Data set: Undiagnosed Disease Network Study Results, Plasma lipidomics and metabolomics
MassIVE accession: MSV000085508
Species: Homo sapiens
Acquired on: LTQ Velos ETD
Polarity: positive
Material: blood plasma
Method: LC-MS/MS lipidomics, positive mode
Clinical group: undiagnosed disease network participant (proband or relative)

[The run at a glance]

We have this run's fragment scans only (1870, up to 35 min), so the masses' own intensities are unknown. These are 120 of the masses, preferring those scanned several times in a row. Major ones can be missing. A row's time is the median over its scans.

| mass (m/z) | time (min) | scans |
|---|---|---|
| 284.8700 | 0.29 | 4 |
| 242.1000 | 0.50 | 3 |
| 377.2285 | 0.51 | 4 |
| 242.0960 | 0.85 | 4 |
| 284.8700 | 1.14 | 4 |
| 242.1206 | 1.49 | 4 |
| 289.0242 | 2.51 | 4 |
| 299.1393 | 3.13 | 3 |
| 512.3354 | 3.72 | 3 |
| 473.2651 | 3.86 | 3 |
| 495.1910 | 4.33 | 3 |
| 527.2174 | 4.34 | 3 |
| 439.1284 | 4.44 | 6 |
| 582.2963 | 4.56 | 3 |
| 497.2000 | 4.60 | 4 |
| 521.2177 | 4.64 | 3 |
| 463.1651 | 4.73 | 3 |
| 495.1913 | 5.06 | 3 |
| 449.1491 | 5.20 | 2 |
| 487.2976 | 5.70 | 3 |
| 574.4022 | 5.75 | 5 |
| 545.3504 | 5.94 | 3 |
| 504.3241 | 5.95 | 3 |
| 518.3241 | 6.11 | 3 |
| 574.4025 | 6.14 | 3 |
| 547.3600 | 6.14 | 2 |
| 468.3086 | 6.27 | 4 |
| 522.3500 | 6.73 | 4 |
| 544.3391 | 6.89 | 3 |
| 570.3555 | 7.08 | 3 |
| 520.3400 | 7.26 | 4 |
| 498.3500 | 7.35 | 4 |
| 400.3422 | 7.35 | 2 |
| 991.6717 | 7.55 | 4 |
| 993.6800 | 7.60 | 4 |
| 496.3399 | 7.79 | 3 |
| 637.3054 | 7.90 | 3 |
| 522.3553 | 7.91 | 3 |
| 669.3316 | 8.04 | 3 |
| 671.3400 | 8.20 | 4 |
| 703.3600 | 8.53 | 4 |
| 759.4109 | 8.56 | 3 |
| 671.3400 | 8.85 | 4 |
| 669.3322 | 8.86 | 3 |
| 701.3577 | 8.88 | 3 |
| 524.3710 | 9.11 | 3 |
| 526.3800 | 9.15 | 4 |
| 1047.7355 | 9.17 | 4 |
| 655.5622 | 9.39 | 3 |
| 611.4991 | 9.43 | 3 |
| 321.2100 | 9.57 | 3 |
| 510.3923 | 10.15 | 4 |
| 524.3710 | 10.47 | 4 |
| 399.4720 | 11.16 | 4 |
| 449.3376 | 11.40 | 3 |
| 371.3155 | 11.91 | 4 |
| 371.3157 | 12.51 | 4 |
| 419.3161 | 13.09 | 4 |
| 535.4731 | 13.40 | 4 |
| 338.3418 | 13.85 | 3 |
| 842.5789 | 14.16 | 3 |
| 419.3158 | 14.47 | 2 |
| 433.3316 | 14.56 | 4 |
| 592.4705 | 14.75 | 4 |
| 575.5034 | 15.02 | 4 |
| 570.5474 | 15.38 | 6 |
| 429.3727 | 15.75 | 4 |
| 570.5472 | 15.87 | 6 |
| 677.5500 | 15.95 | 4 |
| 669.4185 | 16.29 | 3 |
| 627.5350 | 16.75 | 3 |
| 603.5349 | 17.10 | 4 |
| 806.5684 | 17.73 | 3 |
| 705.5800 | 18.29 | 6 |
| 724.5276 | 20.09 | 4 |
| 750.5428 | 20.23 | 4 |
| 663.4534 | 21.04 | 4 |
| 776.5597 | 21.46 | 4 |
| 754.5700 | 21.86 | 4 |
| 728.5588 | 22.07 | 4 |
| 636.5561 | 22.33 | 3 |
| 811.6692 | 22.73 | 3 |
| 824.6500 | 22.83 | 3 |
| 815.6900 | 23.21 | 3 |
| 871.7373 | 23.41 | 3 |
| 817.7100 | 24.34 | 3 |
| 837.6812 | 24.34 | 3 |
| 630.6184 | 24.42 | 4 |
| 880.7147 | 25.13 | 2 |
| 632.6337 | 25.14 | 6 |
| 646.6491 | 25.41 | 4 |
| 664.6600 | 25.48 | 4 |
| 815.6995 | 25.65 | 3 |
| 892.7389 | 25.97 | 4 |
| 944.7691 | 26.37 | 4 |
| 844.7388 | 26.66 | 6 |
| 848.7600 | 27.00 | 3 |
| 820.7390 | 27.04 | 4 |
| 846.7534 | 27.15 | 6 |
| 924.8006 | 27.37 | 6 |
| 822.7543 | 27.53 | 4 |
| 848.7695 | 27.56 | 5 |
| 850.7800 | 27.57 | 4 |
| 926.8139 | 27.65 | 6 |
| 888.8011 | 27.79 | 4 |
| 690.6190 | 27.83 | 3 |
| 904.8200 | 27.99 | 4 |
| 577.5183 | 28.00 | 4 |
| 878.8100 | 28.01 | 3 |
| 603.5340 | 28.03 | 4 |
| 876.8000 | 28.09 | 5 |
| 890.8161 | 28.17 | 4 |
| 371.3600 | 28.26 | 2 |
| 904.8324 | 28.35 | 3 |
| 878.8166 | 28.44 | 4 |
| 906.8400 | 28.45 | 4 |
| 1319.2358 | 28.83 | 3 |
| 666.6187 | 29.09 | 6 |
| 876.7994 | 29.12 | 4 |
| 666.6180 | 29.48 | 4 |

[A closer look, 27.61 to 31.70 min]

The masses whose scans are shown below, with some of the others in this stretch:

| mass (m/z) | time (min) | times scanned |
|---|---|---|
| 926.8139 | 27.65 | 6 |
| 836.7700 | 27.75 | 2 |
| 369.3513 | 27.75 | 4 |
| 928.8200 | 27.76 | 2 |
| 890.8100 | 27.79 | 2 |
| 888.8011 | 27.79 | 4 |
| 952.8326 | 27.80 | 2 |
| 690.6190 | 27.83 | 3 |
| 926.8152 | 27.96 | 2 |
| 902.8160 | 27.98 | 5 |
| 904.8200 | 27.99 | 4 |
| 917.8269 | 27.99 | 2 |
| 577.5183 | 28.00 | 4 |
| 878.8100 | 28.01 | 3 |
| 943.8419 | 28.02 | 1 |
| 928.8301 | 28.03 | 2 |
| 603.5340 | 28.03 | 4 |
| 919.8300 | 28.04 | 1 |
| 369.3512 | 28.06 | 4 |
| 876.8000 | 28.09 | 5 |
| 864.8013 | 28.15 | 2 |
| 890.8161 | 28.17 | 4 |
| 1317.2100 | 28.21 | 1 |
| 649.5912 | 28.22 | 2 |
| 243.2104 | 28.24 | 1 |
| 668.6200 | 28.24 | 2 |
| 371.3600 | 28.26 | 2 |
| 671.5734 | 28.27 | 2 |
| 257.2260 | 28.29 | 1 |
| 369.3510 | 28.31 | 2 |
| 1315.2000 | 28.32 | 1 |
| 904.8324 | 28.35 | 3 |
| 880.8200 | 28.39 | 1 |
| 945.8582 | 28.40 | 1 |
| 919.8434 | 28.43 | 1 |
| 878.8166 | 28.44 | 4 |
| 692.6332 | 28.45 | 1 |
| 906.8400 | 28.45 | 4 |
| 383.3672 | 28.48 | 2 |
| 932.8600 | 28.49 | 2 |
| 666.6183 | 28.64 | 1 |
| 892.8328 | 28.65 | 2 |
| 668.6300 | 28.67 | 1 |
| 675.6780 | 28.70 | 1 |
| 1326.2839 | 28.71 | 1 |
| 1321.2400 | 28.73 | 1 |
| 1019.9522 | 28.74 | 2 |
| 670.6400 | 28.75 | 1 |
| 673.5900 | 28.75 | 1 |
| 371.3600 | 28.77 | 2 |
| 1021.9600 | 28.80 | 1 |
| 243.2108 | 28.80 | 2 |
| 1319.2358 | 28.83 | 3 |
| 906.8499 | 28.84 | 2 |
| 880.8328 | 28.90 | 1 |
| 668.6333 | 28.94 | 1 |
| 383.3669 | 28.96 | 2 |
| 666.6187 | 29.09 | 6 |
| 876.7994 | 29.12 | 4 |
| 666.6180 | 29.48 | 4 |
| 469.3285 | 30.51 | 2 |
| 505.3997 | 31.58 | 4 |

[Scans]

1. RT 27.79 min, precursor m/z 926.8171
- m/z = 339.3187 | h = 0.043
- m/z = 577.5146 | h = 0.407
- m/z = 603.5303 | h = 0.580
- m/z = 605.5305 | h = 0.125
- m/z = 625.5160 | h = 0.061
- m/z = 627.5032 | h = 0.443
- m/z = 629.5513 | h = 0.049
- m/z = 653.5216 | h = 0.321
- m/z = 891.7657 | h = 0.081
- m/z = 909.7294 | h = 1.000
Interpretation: Best ion formula, uncertain: C59H108NO6+. Some main peaks are unassigned, so the spectrum may be mixed.

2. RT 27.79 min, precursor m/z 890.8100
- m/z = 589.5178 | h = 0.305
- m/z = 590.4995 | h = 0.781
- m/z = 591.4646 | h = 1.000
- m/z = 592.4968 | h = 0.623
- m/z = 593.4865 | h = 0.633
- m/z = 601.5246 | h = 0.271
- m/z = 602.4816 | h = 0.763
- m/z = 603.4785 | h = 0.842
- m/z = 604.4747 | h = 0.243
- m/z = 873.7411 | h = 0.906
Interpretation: Best ion formula, uncertain: C56H106NO6+. The selected precursor is its M+2 isotope peak.

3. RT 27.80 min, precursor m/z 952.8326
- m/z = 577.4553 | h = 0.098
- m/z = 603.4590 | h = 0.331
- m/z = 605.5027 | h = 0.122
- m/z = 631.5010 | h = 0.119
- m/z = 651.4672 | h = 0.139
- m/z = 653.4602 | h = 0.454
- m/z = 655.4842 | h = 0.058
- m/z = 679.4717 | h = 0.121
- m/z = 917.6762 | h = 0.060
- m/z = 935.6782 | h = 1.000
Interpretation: Best ion formula, uncertain: C61H110NO6+. Some main peaks are unassigned, so the spectrum may be mixed.

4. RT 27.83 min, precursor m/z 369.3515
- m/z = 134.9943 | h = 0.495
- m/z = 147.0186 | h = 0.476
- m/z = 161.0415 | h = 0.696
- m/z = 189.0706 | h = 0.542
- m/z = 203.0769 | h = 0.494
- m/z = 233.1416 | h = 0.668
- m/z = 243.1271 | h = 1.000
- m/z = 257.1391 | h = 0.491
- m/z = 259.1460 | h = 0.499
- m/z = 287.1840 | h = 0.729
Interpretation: The ion is C27H45+. This scan alone may not settle the call. Some main peaks are unassigned, so the spectrum may be mixed.

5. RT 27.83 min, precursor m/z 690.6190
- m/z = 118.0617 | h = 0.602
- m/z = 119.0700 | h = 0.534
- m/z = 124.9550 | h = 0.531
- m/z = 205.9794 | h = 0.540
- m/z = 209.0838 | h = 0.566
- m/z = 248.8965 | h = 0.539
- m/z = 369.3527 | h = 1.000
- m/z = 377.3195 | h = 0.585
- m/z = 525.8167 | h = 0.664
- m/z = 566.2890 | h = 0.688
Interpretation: Best ion formula, uncertain: C47H80NO2+.

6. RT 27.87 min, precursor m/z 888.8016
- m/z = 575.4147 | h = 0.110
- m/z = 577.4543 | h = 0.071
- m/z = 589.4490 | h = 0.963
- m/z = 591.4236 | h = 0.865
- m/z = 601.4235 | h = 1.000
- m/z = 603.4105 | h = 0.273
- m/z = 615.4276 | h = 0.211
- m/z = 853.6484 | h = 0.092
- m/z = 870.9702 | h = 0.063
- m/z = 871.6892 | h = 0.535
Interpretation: The ion is C56H106NO6+. This scan alone may not settle the call. Some main peaks are unassigned, so the spectrum may be mixed.

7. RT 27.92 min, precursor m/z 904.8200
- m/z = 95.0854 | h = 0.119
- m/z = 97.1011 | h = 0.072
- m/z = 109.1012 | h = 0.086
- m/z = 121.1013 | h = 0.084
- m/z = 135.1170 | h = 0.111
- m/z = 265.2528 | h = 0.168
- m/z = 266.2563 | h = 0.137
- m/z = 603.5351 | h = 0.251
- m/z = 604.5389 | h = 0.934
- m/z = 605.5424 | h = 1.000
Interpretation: Best ion formula, uncertain: C57H108NO6+. The selected precursor is its M+2 isotope peak.

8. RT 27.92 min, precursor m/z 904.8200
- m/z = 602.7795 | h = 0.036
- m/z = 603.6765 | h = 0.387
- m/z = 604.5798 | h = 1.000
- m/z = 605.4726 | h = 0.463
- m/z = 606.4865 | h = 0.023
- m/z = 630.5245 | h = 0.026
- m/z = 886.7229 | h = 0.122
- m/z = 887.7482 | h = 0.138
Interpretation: Best ion formula, uncertain: C57H108NO6+. The selected precursor is its M+2 isotope peak.

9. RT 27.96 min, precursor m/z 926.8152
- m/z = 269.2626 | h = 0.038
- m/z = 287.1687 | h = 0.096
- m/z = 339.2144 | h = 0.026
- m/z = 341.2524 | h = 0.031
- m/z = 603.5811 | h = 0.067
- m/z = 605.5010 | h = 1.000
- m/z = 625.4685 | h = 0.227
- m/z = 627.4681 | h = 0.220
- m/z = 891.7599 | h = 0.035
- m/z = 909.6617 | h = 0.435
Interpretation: Best ion formula, uncertain: C59H108NO6+.
Peak assignments: 605.5010: C37H67NO5+•

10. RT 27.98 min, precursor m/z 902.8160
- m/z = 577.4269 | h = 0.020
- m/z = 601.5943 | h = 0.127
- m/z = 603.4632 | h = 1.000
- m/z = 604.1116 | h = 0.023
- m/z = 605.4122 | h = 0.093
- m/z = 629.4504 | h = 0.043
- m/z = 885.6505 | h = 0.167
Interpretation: The ion is C57H108NO6+. This scan alone may not settle the call. Some main peaks are unassigned, so the spectrum may be mixed.

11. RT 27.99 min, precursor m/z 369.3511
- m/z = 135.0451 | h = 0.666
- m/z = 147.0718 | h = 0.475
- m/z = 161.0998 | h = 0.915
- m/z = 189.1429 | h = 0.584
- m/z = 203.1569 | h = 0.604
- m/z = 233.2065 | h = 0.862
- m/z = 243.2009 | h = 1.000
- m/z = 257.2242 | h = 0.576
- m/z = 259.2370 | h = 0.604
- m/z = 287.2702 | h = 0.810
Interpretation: Best ion formula, uncertain: C27H45+. This scan alone may not settle the call. Some main peaks are unassigned, so the spectrum may be mixed.

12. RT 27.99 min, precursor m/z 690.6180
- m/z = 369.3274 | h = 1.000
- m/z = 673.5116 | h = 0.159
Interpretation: Best ion formula, uncertain: C47H80NO2+. This scan alone may not settle the call. Some main peaks are unassigned, so the spectrum may be mixed.

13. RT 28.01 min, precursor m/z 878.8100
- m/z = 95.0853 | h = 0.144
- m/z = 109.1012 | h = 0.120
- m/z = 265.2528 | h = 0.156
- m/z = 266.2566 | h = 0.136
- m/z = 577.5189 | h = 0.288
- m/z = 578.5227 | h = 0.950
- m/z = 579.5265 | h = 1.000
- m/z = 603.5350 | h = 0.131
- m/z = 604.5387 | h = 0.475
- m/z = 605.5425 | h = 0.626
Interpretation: Best ion formula, uncertain: C55H106NO6+. The selected precursor is its M+2 isotope peak.

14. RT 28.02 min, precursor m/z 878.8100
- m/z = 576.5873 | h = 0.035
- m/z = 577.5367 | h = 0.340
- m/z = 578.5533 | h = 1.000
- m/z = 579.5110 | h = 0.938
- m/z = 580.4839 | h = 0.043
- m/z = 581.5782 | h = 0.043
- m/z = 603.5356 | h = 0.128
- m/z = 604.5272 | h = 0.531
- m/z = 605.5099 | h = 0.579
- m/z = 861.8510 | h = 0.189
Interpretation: Best ion formula, uncertain: C55H106NO6+. The selected precursor is its M+2 isotope peak.

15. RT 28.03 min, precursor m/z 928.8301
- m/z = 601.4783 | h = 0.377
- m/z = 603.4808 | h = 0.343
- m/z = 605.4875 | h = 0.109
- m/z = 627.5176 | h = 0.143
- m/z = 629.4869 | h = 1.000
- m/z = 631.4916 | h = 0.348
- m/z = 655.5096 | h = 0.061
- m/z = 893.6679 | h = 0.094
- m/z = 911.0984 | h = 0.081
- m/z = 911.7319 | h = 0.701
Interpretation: The ion is C59H110NO6+. This scan alone may not settle the call. Some main peaks are unassigned, so the spectrum may be mixed.

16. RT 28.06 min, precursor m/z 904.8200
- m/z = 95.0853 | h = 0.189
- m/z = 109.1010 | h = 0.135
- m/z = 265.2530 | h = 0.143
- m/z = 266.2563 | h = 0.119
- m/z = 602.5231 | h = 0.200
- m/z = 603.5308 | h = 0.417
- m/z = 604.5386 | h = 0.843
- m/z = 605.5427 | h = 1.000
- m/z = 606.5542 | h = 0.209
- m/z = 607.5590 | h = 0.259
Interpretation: Best ion formula, uncertain: C57H108NO6+. The selected precursor is its M+2 isotope peak.

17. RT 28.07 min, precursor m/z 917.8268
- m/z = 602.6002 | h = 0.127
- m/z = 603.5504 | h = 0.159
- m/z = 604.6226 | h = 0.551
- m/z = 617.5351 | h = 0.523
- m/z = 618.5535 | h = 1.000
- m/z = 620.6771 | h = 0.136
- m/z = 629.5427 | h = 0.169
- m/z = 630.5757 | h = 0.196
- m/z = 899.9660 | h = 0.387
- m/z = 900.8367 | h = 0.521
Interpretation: Best ion formula, uncertain: C57H109N2O6+. This scan alone may not settle the call.

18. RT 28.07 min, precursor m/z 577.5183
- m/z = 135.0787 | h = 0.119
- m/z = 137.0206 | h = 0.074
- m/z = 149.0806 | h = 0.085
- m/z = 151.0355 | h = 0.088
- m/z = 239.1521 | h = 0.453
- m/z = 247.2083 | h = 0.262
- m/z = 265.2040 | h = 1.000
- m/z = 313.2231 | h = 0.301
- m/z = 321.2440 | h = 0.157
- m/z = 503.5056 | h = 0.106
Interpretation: The ion is C37H69O4+. This scan alone may not settle the call. Some main peaks are unassigned, so the spectrum may be mixed.

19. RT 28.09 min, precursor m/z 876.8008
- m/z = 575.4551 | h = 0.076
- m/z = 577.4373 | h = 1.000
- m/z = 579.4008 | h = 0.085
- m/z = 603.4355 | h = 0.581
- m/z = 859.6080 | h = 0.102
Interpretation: Best ion formula, uncertain: C55H106NO6+. This scan alone may not settle the call. Some main peaks are unassigned, so the spectrum may be mixed.

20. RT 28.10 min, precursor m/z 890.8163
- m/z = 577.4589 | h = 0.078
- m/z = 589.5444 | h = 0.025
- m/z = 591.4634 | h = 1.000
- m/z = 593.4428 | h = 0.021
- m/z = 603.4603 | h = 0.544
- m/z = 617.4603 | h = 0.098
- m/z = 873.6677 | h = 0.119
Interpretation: The ion is C56H108NO6+. This scan alone may not settle the call. Some main peaks are unassigned, so the spectrum may be mixed.

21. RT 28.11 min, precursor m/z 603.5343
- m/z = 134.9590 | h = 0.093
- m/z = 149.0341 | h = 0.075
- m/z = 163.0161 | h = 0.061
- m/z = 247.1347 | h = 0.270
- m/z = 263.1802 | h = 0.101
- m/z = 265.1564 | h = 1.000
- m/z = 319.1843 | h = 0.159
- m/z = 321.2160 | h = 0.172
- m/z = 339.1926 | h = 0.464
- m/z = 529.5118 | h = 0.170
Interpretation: Best ion formula, uncertain: C39H71O4+. This scan alone may not settle the call.

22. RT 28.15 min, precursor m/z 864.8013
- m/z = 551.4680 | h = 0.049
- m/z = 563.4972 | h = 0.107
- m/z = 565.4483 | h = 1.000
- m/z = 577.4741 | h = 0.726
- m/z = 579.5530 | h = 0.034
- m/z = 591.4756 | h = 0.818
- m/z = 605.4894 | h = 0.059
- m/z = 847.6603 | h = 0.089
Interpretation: Best ion formula, uncertain: C54H106NO6+. This scan alone may not settle the call. Some main peaks are unassigned, so the spectrum may be mixed.

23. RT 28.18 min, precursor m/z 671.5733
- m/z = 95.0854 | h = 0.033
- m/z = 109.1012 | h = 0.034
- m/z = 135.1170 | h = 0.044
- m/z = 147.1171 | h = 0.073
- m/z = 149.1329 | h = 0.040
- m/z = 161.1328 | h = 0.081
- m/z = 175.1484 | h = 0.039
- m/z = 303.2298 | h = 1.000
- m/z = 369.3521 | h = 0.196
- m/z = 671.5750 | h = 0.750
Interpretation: Tentatively the lipid CE 18:2 (C45H76O2, [M+Na]+).
Peak assignments: 671.5750: C45H76NaO2+ (precursor) | 369.3521: C27H45+ | 303.2298: C18H32NaO2+ | 161.1328: C12H17+ | 149.1329: C11H17+ | 147.1171: C11H15+ | 135.1170: C10H15+

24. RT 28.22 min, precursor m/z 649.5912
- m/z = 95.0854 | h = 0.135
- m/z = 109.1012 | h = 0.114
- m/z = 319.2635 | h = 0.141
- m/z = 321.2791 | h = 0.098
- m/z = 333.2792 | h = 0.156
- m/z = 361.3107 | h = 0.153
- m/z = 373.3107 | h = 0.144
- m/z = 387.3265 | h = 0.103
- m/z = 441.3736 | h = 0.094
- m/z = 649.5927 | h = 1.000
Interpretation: Comes out with scan 23, and together they fit one molecule, C45H76O2, as [M+Na]+ there and [M+H]+ here. So this ion is probably C45H77O2+.
Peak assignments: 649.5927: C45H77O2+ (precursor) | 441.3736: C30H49O2+ | 387.3265: C26H43O2+ | 373.3107: C25H41O2+ | 361.3107: C24H41O2+ | 333.2792: C22H37O2+ | 321.2791: C21H37O2+ | 319.2635: C21H35O2+ | 109.1012: C8H13+ | 95.0854: C7H11+

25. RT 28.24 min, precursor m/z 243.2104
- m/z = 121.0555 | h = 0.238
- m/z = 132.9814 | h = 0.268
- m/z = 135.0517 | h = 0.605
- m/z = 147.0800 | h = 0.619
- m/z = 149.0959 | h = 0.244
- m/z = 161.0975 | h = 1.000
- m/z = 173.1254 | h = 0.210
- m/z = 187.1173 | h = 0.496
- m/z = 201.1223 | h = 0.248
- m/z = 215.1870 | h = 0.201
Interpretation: The ion is C18H27+. This scan alone may not settle the call. Some main peaks are unassigned, so the spectrum may be mixed.

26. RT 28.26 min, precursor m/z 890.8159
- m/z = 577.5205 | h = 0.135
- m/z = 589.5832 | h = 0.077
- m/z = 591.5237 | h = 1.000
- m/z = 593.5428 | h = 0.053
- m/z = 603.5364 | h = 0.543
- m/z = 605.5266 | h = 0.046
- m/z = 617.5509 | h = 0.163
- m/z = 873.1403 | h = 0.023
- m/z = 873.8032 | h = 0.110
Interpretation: The ion is C56H108NO6+. This scan alone may not settle the call.
Peak assignments: 617.5509: C40H73O4+ | 603.5364: C39H71O4+ | 591.5237: C37H69NO4+• | 577.5205: C37H69O4+

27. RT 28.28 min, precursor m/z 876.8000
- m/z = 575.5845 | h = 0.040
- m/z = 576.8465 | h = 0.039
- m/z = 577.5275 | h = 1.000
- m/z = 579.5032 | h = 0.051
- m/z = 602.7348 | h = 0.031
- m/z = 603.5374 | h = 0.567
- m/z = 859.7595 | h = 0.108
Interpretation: The ion is C55H106NO6+.

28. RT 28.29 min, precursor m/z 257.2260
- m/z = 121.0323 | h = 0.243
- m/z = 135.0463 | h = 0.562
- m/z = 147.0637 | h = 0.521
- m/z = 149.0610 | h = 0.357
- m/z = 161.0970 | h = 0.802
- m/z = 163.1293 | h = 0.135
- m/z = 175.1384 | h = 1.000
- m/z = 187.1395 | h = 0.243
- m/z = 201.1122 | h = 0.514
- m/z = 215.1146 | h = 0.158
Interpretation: The ion is C19H29+. This scan alone may not settle the call. Some main peaks are unassigned, so the spectrum may be mixed.

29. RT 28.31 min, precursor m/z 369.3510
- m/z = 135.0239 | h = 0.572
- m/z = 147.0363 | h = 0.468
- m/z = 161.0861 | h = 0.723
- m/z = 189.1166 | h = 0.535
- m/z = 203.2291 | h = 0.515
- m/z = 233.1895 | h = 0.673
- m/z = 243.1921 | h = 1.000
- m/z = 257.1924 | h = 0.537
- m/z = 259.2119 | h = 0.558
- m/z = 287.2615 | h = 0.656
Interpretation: Best ion formula, uncertain: C27H45+. This scan alone may not settle the call. Some main peaks are unassigned, so the spectrum may be mixed.

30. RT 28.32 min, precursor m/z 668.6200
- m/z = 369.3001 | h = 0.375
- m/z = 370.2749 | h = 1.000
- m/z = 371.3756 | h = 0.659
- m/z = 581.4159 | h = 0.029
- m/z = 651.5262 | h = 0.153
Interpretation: Best ion formula, uncertain: C41H82NO5+. This scan alone may not settle the call.

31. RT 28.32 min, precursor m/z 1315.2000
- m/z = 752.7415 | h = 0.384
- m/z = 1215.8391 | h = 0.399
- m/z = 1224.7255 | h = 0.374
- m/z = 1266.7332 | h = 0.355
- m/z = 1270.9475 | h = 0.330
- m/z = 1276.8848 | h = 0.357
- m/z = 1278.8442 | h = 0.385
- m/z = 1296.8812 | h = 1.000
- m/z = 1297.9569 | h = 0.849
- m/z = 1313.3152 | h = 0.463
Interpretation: The ion is C90H156NO4+. Another ion of the same compound would help confirm this. Some main peaks are unassigned, so the spectrum may be mixed.

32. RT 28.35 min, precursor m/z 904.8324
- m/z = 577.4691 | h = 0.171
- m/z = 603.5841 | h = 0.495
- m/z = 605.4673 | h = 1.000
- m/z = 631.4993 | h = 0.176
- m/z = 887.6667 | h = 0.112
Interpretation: Best ion formula, uncertain: C57H110NO6+. Some main peaks are unassigned, so the spectrum may be mixed.

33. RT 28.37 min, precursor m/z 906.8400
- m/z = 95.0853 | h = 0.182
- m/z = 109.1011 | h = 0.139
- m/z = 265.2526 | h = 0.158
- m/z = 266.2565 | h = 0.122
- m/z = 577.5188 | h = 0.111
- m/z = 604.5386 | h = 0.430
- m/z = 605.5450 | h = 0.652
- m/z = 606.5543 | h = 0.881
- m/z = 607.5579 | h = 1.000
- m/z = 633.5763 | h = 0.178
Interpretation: Best ion formula, uncertain: C57H110NO6+. The selected precursor is its M+2 isotope peak.

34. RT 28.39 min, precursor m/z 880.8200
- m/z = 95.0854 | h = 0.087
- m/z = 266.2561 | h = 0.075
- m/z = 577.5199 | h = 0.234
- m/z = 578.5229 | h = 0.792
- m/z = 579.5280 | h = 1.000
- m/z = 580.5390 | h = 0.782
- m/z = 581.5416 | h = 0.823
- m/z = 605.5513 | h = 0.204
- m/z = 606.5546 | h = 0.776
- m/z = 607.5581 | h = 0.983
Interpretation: Best ion formula, uncertain: C55H108NO6+. The selected precursor is its M+2 isotope peak.

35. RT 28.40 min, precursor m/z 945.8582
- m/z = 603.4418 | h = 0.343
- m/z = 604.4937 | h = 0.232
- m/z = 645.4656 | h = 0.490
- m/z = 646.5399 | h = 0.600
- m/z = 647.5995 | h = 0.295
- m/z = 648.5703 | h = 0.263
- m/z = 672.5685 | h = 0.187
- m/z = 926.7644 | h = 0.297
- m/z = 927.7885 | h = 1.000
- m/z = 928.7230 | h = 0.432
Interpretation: Best ion formula, uncertain: C59H113N2O6+. Another ion of the same compound would help confirm this. Some main peaks are unassigned, so the spectrum may be mixed.

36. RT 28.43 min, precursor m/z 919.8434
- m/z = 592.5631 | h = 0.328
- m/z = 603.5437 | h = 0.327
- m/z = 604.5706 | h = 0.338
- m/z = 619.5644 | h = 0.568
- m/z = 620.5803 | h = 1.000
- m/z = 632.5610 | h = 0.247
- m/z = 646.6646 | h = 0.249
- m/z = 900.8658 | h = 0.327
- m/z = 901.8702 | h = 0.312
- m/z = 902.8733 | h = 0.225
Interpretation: The ion is C57H111N2O6+. Another ion of the same compound would help confirm this.

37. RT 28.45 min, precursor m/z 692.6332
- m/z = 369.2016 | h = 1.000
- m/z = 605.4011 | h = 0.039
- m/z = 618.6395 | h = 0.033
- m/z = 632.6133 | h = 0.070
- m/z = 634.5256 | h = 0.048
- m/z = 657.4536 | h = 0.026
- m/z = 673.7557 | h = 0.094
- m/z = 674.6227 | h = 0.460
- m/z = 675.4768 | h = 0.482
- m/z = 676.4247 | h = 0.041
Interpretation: Best ion formula, uncertain: C47H82NO2+. This scan alone may not settle the call.

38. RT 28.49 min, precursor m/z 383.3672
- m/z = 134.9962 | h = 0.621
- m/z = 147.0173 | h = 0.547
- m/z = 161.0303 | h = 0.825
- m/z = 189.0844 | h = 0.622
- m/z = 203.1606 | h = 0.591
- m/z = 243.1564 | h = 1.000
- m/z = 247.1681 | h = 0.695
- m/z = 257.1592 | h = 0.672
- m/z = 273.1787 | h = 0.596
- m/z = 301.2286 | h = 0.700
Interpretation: The ion is C28H47+. This scan alone may not settle the call. Some main peaks are unassigned, so the spectrum may be mixed.

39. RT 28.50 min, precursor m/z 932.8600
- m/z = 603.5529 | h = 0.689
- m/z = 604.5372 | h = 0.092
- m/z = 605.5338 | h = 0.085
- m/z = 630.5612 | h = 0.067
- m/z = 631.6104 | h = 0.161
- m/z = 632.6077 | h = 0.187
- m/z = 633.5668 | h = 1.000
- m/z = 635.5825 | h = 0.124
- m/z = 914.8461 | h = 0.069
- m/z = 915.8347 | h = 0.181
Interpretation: Best ion formula, uncertain: C59H114NO6+. This scan alone may not settle the call.

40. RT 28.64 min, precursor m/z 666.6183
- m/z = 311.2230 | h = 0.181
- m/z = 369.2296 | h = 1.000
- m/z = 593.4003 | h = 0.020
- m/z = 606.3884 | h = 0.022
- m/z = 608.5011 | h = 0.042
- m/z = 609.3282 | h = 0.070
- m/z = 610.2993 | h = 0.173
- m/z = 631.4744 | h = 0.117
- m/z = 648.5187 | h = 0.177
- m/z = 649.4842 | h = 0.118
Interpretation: The ion is C45H80NO2+. This scan alone may not settle the call. Some main peaks are unassigned, so the spectrum may be mixed.

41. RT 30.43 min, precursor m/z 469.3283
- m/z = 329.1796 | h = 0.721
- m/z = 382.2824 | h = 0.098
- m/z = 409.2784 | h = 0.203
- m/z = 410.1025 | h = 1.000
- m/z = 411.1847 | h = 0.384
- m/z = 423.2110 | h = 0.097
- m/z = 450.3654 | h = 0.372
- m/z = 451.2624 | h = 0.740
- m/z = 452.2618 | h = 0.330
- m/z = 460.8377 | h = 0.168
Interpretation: Best ion formula, uncertain: C28H46NaO4+. Another ion of the same compound would help confirm this.

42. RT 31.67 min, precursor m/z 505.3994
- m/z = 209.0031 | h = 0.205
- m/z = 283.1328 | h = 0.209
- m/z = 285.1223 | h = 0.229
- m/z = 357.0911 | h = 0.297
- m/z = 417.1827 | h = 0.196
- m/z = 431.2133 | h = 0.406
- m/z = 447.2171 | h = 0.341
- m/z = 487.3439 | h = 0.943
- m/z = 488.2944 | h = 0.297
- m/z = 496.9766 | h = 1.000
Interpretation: Best ion formula, uncertain: C30H53N2O4+. This scan alone may not settle the call. Some main peaks are unassigned, so the spectrum may be mixed.

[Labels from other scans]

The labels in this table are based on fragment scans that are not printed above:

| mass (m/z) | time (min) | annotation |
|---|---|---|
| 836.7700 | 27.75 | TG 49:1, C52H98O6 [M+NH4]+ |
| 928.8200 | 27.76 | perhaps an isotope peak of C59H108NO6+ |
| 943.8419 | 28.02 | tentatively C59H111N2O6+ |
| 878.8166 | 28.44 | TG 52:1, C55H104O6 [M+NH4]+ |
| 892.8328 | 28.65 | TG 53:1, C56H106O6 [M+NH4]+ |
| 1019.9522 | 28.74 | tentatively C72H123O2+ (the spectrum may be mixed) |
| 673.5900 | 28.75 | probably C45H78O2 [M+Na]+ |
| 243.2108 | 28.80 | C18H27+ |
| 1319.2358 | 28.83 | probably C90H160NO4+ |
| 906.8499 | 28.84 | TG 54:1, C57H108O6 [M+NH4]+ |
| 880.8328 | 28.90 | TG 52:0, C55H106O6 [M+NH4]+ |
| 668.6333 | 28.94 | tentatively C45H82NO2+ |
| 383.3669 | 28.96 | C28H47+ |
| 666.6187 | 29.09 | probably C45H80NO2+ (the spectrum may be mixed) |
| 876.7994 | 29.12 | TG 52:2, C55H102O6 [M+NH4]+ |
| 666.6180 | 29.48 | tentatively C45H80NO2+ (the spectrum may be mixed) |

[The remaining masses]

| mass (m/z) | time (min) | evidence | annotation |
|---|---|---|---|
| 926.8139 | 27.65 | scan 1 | tentatively C59H108NO6+ (the spectrum may be mixed) |
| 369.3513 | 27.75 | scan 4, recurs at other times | probably C27H45+ (the spectrum may be mixed) (perhaps background, or a peak's tail) |
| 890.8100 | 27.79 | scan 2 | perhaps an isotope peak of C56H106NO6+ |
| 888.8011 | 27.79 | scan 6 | probably C56H106NO6+ (the spectrum may be mixed) |
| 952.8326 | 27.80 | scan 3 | tentatively C61H110NO6+ (the spectrum may be mixed) |
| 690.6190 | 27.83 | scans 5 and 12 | tentatively C47H80NO2+ |
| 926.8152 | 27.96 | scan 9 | tentatively C59H108NO6+ |
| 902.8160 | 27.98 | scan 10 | probably C57H108NO6+ (the spectrum may be mixed) |
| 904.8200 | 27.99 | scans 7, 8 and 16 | perhaps an isotope peak of C57H108NO6+ |
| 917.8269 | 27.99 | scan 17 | tentatively C57H109N2O6+ |
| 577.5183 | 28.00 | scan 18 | probably C37H69O4+ (the spectrum may be mixed) |
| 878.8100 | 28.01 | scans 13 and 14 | perhaps an isotope peak of C55H106NO6+ |
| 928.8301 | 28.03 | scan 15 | probably C59H110NO6+ (the spectrum may be mixed) |
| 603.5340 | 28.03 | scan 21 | tentatively C39H71O4+ |
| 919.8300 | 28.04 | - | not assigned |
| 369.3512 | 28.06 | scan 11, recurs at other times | tentatively C27H45+ (the spectrum may be mixed) (perhaps background, or a peak's tail) |
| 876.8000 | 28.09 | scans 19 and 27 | tentatively C55H106NO6+ (the spectrum may be mixed) |
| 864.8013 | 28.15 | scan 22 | tentatively C54H106NO6+ (the spectrum may be mixed) |
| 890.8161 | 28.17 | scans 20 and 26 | probably C56H108NO6+ (the spectrum may be mixed) |
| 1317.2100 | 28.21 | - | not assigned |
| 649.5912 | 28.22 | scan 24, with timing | probably [M+H]+ of the molecule that gives 671.5734 (tentatively CE 18:2) |
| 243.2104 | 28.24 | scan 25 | probably C18H27+ (the spectrum may be mixed) |
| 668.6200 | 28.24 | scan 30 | tentatively C41H82NO5+ |
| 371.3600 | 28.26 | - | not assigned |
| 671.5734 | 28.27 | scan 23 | tentatively CE 18:2, C45H76O2 [M+Na]+ |
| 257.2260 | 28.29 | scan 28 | probably C19H29+ (the spectrum may be mixed) |
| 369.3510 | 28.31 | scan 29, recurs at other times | tentatively C27H45+ (the spectrum may be mixed) (perhaps background, or a peak's tail) |
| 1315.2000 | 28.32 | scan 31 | probably C90H156NO4+ (the spectrum may be mixed) |
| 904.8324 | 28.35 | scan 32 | tentatively C57H110NO6+ (the spectrum may be mixed) |
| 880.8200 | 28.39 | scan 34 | perhaps an isotope peak of C55H108NO6+ |
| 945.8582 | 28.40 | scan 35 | tentatively C59H113N2O6+ (the spectrum may be mixed) |
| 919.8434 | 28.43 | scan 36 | probably C57H111N2O6+ |
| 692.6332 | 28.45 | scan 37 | tentatively C47H82NO2+ |
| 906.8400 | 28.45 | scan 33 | perhaps an isotope peak of C57H110NO6+ |
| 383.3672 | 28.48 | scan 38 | probably C28H47+ (the spectrum may be mixed) |
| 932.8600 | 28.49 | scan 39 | tentatively C59H114NO6+ |
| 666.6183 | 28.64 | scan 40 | probably C45H80NO2+ (the spectrum may be mixed) |
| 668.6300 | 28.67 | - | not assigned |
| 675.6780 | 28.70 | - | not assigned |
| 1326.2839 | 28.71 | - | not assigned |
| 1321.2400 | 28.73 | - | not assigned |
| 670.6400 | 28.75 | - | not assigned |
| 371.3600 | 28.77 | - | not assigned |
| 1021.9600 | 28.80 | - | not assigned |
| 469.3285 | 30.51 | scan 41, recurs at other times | tentatively C28H46NaO4+ (perhaps background, or a peak's tail) |
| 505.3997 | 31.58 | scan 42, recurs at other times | tentatively C30H53N2O4+ (the spectrum may be mixed) (perhaps background, or a peak's tail) |

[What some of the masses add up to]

- At 28.27 min, 2 masses probably come from one molecule, tentatively CE 18:2 (C45H76O2): 671.5734 [M+Na]+ and 649.5912 [M+H]+.